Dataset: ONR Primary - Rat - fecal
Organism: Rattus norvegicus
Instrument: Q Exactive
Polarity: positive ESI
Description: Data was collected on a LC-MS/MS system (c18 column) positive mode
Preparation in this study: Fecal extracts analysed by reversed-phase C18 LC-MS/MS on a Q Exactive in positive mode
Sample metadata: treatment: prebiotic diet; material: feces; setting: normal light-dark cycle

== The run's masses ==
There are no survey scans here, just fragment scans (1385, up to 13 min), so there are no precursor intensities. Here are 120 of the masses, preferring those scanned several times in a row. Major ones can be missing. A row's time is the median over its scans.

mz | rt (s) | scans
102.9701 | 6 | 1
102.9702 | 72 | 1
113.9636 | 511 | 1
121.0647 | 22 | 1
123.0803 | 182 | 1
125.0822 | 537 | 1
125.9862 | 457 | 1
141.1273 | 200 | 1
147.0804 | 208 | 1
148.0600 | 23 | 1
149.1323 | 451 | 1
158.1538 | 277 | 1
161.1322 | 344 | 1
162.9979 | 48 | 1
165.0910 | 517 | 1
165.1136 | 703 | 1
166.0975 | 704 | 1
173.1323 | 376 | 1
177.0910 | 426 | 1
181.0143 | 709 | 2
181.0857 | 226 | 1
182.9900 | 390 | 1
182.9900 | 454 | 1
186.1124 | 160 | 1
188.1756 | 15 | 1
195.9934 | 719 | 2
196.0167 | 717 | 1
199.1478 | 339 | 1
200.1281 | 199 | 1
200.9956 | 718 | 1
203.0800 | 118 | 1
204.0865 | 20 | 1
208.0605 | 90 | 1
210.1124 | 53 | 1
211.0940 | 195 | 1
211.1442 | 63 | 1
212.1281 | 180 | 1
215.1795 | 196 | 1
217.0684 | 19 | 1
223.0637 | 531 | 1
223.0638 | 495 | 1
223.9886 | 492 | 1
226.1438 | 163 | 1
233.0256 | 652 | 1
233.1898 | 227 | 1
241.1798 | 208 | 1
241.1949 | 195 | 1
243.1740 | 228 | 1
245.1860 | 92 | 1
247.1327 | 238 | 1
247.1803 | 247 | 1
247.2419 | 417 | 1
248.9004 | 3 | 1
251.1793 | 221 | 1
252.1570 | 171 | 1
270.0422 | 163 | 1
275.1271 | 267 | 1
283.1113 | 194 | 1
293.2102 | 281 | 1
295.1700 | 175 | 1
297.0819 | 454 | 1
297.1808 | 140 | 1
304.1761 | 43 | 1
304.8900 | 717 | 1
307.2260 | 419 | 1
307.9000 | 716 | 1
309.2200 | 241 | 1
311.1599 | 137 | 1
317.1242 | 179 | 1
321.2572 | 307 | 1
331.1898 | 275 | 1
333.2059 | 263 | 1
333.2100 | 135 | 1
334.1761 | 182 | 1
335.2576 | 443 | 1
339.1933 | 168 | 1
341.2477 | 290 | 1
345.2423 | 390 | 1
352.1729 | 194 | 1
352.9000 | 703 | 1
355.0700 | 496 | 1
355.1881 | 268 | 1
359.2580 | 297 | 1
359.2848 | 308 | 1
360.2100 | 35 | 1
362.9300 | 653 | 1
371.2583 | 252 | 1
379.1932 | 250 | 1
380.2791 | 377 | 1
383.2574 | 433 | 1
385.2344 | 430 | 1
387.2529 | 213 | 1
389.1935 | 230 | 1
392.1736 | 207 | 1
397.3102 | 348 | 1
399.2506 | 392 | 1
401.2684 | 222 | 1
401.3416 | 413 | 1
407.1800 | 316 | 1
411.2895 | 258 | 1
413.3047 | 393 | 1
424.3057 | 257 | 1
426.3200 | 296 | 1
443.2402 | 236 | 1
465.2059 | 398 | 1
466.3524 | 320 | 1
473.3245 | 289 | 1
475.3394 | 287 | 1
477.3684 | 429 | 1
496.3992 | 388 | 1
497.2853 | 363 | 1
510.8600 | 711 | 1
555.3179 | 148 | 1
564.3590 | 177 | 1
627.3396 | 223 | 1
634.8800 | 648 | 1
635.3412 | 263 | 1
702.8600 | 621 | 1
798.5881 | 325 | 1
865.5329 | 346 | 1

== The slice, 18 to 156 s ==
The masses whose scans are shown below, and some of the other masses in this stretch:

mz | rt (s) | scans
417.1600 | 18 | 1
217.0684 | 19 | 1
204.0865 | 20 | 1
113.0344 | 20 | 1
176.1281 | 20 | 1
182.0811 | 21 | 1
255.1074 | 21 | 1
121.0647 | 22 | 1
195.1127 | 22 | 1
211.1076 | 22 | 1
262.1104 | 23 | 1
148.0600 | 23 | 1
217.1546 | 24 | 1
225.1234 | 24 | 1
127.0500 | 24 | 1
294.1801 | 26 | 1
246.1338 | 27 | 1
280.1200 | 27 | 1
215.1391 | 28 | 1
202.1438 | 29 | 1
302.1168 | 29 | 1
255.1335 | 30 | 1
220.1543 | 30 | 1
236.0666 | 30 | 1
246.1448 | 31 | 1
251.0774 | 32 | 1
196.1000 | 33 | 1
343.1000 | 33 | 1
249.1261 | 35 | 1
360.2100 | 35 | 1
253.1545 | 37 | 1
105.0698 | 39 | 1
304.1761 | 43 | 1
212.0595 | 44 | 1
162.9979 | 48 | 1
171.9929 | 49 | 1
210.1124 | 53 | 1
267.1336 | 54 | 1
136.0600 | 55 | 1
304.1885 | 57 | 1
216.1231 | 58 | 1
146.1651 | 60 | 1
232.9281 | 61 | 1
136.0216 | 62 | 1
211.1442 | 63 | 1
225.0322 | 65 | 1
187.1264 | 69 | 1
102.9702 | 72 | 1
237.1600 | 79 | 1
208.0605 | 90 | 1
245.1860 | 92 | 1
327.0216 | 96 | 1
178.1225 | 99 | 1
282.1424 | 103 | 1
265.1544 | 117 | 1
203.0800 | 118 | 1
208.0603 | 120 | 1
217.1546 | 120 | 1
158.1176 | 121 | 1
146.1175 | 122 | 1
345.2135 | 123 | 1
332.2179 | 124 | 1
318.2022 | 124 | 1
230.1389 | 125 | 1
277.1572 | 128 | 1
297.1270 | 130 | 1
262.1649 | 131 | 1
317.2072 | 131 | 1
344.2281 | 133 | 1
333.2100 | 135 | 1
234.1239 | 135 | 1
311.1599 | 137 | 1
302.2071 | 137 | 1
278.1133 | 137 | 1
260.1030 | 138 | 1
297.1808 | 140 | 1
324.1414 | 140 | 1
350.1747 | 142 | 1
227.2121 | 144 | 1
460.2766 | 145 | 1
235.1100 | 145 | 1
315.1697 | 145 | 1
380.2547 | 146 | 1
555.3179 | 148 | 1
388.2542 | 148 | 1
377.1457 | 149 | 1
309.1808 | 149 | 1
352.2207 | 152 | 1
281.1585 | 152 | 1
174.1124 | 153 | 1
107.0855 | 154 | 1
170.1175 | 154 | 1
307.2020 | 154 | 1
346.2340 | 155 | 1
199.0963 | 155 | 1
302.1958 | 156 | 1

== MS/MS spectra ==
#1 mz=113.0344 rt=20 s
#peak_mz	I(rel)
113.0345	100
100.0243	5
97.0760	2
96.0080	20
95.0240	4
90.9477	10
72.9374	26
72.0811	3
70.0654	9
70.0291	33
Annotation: Neutral losses: NH3 to 96.0080, H2O to 95.0240, HNCO to 70.0291. [M+H]+ of C4H4N2O2, probably Uracil, O=c1cc[nH]c(=O)[nH]1.
Chance of each structure for C4H4N2O2 [M+H]+:
- Uracil, O=c1cc[nH]c(=O)[nH]1 0.78
- not listed 0.22

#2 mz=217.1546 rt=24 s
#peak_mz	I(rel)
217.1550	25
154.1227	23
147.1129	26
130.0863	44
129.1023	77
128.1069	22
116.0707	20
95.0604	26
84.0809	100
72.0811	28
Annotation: Tentative: Lys-C4:0 (C10H20N2O3, [M+H]+), CCCC(=O)NC(CCCCN)C(=O)O, or a close isomer. The isomer C4:0 N-Acyl Lysine (CCCC(=O)NCCCCC(N)C(=O)O) fits about as well.

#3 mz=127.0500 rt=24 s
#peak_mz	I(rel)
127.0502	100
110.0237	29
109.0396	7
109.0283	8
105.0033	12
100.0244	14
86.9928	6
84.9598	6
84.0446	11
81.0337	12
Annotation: Neutral losses: NH3 to 110.0237, H2O to 109.0396, HNCO to 84.0446. [M+H]+ of C5H6N2O2; best candidate, uncertain: Thymine, Cc1cnc(O)nc1O.

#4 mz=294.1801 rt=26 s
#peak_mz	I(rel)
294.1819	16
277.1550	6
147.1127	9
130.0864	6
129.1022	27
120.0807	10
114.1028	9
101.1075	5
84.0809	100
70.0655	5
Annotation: [M+H]+ of C15H23N3O3; a weak lead is Lysylphenylalanine, NCCCCC(N)C(=O)NC(Cc1ccccc1)C(=O)O or something close to it.

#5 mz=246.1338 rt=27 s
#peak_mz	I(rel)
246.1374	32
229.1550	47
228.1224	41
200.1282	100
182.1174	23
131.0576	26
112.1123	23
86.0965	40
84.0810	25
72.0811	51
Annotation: Neutral losses: CH2O2 to 200.1282, CH2O2 + H2O to 182.1174, C6H10O5 to 84.0810. Likely formula C11H19NO5 ([M+H]+, ion C11H20NO5+). Class: Carboxylic acids and derivatives.

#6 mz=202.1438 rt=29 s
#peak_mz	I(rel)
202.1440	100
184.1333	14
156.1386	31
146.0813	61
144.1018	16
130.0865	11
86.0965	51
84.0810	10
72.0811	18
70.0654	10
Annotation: Ion formula C10H20NO3+; adduct and structure open.

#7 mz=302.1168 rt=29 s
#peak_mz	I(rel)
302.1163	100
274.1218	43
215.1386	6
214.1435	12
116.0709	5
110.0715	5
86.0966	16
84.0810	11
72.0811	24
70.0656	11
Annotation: Neutral losses: CO to 274.1218. Small ions: 110.0715 C5H8N3+, 86.0966 C5H12N+, 84.0810 C5H10N+, 72.0811 C4H10N+, 70.0656 C4H8N+. Often a marker: 86.0966 (leucine or isoleucine immonium), 84.0810 (lysine or pipecolate immonium), 70.0656 (proline immonium); isomers are possible. Candidate ion formulas, none certain: C12H20N3O4S+ 0.65; C20H16NO2+ 0.35. If right, neutral C12H19N3O4S, [M+H]+. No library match.

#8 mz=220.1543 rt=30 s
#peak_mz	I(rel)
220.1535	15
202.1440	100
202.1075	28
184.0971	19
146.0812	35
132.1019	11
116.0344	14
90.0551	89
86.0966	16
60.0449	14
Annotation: Likely formula C10H21NO4 ([M+H]+, ion C10H22NO4+).

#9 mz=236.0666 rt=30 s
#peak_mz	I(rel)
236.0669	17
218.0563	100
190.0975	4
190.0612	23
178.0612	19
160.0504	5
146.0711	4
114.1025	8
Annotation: Likely formula C10H9N3O4 ([M+H]+, ion C10H10N3O4+).

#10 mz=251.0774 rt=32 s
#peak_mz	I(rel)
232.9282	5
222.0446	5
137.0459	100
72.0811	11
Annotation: Ion formula C10H11N4O4+; adduct and structure open.

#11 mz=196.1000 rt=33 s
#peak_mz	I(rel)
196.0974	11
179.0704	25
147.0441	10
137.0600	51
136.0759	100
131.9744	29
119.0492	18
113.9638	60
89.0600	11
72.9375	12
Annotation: Small ions: 89.0600 C4H9O2+. No formula scored well. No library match.

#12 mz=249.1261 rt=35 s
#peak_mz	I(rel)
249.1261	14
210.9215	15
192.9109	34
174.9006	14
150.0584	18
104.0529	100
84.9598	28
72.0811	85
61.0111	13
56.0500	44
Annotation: Likely formula C10H20N2O3S ([M+H]+, ion C10H21N2O3S+).

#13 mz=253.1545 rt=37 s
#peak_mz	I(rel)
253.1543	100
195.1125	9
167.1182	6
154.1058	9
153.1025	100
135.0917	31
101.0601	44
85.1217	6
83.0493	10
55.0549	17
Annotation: Ion formula C13H21N2O3+; adduct and structure open.

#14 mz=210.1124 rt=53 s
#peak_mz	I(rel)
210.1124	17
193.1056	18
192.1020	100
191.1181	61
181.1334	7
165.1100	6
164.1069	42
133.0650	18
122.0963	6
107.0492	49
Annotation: Ion formula C11H16NO3+; adduct and structure open.

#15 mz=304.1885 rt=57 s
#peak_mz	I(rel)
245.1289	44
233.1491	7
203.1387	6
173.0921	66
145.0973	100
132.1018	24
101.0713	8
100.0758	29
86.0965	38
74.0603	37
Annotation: Best ion formula, uncertain: C16H27NNaO3+. This ion alone may not settle the call.

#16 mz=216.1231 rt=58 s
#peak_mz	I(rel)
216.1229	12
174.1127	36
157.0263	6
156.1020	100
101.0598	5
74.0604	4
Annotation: Likely formula C10H17NO4 ([M+H]+, ion C10H18NO4+).

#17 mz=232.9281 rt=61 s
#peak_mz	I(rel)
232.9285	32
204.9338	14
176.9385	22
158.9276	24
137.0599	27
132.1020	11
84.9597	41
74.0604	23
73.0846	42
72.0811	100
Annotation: Likely inorganic or metal-containing ion.

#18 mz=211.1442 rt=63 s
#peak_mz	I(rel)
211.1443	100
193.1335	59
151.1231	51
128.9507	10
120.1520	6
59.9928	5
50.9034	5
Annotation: Likely formula C11H18N2O2 ([M+H]+, ion C11H19N2O2+).

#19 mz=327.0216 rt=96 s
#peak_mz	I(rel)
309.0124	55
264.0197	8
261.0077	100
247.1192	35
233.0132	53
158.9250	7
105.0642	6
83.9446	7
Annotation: Neutral losses: H2O to 309.0124. Best ion formula, uncertain: C11H11N4O4S2+.
Chance of each structure for C11H10N4O4S2 [M+H]+:
- Hirudonucleodisulfide b, CSc1c(C(O)CO)sc2nc3[nH]c(=O)[nH]c(=O)c3nc12 0.24
- not listed 0.76

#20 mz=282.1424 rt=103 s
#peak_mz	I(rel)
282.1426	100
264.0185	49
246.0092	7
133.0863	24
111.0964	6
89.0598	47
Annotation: Small ions: 133.0863 C6H13O3+, 89.0598 C4H9O2+. Often a marker: 133.0863 (polyethylene glycol unit), 89.0598 (polyethylene glycol unit); isomers are possible. No formula scored well. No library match.

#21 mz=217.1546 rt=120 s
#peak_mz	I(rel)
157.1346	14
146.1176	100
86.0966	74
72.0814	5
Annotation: Likely formula C10H20N2O3 ([M+H]+, ion C10H21N2O3+).

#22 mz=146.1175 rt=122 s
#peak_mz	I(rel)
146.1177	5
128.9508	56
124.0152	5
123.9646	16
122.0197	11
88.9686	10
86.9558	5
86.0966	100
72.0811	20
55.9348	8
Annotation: Ion formula C7H16NO2+; adduct and structure open.

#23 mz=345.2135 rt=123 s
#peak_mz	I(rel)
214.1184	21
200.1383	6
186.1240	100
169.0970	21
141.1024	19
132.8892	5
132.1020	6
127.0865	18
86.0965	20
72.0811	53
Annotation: Likely formula C15H28N4O5 ([M+H]+, ion C15H29N4O5+).
Chance of each structure for C15H28N4O5 [M+H]+:
- Asn-Val-Ile, CCC(C)C(NC(=O)C(NC(=O)C(N)CC(N)=O)C(C)C)C(=O)O 0.11
- Asn-Val-Leu, CC(C)CC(NC(=O)C(NC(=O)C(N)CC(N)=O)C(C)C)C(=O)O 0.05
- not listed 0.84

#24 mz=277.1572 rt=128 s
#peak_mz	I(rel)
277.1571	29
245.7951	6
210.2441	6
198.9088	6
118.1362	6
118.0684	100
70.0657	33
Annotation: Likely formula C12H24N2O3S ([M+H]+, ion C12H25N2O3S+). A better scan would help confirm this.
Chance of each structure for C12H24N2O3S [M+H]+:
- CCC(C)C(NC(=O)C(CCSC)NC)C(=O)O (in silico) 0.12
- CNC(CCSC)C(=O)NC(CC(C)C)C(=O)O (in silico) 0.03
- not listed 0.85

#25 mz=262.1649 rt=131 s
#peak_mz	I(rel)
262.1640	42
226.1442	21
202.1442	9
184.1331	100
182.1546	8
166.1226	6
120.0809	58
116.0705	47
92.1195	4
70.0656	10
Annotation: Likely formula C12H23NO5 ([M+H]+, ion C12H24NO5+).

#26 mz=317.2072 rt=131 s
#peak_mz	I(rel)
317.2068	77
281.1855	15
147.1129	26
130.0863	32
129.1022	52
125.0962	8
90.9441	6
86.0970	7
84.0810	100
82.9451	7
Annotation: Likely formula C15H28N2O5 ([M+H]+, ion C15H29N2O5+).
Chance of each structure for C15H28N2O5 [M+H]+:
- 9-[[(1S)-5-amino-1-carboxypentyl]amino]-9-oxononanoic acid, NCCCCC(NC(=O)CCCCCCCC(=O)O)C(=O)O (in silico) 0.17
- 9-[[(5S)-5-amino-5-carboxypentyl]amino]-9-oxononanoic acid, NC(CCCCNC(=O)CCCCCCCC(=O)O)C(=O)O 0.11
- not listed 0.72

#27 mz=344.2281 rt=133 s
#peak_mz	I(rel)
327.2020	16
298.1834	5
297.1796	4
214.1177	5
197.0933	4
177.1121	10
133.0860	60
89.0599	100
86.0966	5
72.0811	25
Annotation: Ion formula C14H34NO8+; adduct and structure open. Class: Organooxygen compounds.

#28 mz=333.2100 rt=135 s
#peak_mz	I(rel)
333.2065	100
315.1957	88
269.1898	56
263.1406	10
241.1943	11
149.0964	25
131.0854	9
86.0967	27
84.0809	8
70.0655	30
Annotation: Small ions: 131.0854 C10H11+, 86.0967 C5H12N+, 84.0809 C5H10N+, 70.0655 C4H8N+. Often a marker: 86.0967 (leucine or isoleucine immonium), 70.0655 (proline immonium); isomers are possible. No formula scored well. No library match.

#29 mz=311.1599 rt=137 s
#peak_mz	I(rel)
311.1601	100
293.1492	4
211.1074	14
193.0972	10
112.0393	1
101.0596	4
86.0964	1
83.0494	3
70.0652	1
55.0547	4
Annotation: Best ion formula, uncertain: C15H23N2O5+.
Chance of each structure for C15H22N2O5 [M+H]+:
- 5-[[3-(4-carboxybutoxy)-2-pyridinyl]amino]pentanoic acid, O=C(O)CCCCNc1ncccc1OCCCCC(=O)O 0.31
- O=C(O)CCCCN(CCCCC(=O)O)c1ncccc1O (in silico) 0.03
- not listed 0.66

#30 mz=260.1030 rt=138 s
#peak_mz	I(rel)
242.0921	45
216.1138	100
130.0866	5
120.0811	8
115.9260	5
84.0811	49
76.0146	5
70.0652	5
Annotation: Best ion formula, uncertain: C13H14N3O3+.

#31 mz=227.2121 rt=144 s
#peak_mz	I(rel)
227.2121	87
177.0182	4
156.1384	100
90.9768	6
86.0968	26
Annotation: Ion formula C13H27N2O+; adduct and structure open.

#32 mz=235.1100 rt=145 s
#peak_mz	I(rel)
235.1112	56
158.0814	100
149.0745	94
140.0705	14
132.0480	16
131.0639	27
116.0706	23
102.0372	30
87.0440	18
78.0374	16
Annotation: Likely formula C9H18N2O3S ([M+H]+, ion C9H19N2O3S+).
Chance of each structure for C9H18N2O3S [M+H]+:
- CC(O)CC(=O)NCCC(=O)NCCS (in silico) 0.13
- not listed 0.87

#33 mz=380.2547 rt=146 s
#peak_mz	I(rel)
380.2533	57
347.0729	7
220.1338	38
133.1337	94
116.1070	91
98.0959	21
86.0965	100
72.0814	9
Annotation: Best ion formula, uncertain: C20H34N3O4+.

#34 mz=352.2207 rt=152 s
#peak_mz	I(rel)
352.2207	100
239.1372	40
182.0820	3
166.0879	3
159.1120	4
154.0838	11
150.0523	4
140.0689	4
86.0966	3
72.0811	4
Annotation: Likely formula C16H31N3O4 ([M+Na]+, ion C16H31N3NaO4+).

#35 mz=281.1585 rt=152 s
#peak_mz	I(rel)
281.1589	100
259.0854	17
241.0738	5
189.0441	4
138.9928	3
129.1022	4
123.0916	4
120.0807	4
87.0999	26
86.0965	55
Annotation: Small ions: 129.1022 C6H13N2O+, 123.0916 C7H11N2+, 86.0965 C5H12N+. Often a marker: 86.0965 (leucine or isoleucine immonium); isomers are possible. No formula scored well. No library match.

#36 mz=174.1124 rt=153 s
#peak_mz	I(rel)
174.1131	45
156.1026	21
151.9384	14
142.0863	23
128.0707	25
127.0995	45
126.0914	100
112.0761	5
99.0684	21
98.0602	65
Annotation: Likely formula C8H15NO3 ([M+H]+, ion C8H16NO3+).

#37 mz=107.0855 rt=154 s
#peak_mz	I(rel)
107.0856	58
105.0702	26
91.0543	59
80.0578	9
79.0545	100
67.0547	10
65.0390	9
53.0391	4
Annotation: Ion formula C8H11+; adduct and structure open. Possibly formed in the source.

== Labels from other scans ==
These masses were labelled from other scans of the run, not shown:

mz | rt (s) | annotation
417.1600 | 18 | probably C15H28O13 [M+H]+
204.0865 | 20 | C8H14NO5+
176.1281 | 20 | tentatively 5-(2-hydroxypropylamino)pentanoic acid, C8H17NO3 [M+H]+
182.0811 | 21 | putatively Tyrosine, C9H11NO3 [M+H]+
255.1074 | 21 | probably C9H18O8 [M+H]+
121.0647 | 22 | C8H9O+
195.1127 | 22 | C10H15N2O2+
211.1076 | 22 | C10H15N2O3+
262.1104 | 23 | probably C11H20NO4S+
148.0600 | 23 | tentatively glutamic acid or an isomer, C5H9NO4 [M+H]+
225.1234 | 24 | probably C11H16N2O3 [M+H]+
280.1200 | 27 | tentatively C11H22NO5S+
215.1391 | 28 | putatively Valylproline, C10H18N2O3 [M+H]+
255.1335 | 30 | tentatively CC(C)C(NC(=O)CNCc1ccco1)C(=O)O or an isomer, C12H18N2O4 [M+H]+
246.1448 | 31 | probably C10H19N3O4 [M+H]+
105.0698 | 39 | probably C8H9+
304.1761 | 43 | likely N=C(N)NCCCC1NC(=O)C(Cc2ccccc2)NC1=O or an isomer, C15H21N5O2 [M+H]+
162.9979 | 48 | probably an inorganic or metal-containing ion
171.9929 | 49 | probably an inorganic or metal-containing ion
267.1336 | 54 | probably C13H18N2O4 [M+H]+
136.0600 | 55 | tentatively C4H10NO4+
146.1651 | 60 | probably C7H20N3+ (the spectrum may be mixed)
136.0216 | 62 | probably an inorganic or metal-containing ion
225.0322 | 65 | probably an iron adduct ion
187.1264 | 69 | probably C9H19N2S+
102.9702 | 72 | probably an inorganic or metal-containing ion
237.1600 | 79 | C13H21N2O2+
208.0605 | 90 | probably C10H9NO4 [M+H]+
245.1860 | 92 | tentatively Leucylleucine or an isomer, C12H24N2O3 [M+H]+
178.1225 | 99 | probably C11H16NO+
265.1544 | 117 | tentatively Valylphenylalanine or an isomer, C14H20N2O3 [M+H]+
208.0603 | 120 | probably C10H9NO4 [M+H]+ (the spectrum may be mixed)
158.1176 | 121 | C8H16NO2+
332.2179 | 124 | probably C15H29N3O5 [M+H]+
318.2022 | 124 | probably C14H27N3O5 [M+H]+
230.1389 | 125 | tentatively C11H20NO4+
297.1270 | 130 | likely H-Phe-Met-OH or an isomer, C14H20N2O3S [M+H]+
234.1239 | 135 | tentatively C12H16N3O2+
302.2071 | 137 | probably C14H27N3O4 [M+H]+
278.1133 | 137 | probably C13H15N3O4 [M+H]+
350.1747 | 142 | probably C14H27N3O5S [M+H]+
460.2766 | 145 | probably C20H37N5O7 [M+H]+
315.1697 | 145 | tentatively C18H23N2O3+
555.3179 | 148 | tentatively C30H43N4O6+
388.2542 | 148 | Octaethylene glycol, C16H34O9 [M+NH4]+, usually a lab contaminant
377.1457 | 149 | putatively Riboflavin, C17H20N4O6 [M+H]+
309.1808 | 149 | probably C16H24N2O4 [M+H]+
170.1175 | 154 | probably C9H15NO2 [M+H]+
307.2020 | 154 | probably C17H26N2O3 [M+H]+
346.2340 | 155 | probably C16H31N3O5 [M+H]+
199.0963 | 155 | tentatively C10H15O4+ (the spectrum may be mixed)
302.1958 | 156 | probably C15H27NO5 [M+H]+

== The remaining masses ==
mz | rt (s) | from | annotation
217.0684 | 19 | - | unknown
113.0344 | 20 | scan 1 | likely Uracil, C4H4N2O2 [M+H]+
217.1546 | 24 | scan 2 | tentatively Lys-C4:0 or an isomer, C10H20N2O3 [M+H]+
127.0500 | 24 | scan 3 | tentatively Thymine, C5H6N2O2 [M+H]+
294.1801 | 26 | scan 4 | tentatively Lysylphenylalanine or an isomer, C15H23N3O3 [M+H]+
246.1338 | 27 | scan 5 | probably C11H19NO5 [M+H]+
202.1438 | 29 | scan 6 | C10H20NO3+
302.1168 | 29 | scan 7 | unknown
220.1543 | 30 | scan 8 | probably C10H21NO4 [M+H]+
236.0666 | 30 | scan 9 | probably C10H9N3O4 [M+H]+
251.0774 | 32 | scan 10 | C10H11N4O4+
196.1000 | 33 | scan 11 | unknown
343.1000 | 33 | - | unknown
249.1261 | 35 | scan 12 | probably C10H20N2O3S [M+H]+
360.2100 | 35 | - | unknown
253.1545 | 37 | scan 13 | C13H21N2O3+
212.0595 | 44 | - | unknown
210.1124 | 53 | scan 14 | C11H16NO3+
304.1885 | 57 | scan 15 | tentatively C16H27NNaO3+
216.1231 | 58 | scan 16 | probably C10H17NO4 [M+H]+
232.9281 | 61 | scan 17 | probably an inorganic or metal-containing ion
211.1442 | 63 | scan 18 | probably C11H18N2O2 [M+H]+
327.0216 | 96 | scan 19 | tentatively C11H11N4O4S2+
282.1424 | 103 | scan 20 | unknown
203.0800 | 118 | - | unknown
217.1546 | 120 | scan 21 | probably C10H20N2O3 [M+H]+
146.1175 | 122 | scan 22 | C7H16NO2+
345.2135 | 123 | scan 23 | probably C15H28N4O5 [M+H]+
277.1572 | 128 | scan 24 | probably C12H24N2O3S [M+H]+
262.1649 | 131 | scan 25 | probably C12H23NO5 [M+H]+
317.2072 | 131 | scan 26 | probably C15H28N2O5 [M+H]+
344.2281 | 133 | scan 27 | C14H34NO8+
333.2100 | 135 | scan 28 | unknown
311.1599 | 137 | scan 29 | tentatively C15H23N2O5+
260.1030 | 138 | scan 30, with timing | probably [M+H-H2O]+ of the molecule that gives 278.1133 (C13H15N3O4)
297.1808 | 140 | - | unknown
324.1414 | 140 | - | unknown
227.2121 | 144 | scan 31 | C13H27N2O+
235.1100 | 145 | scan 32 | probably C9H18N2O3S [M+H]+
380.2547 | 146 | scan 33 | tentatively C20H34N3O4+
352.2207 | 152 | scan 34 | probably C16H31N3O4 [M+Na]+
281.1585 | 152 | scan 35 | unknown
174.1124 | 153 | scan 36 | probably C8H15NO3 [M+H]+
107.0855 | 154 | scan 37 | C8H11+

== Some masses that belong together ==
- At 137 s, 2 masses probably come from one molecule, C13H15N3O4: 278.1133 [M+H]+ and 260.1030 [M+H-H2O]+.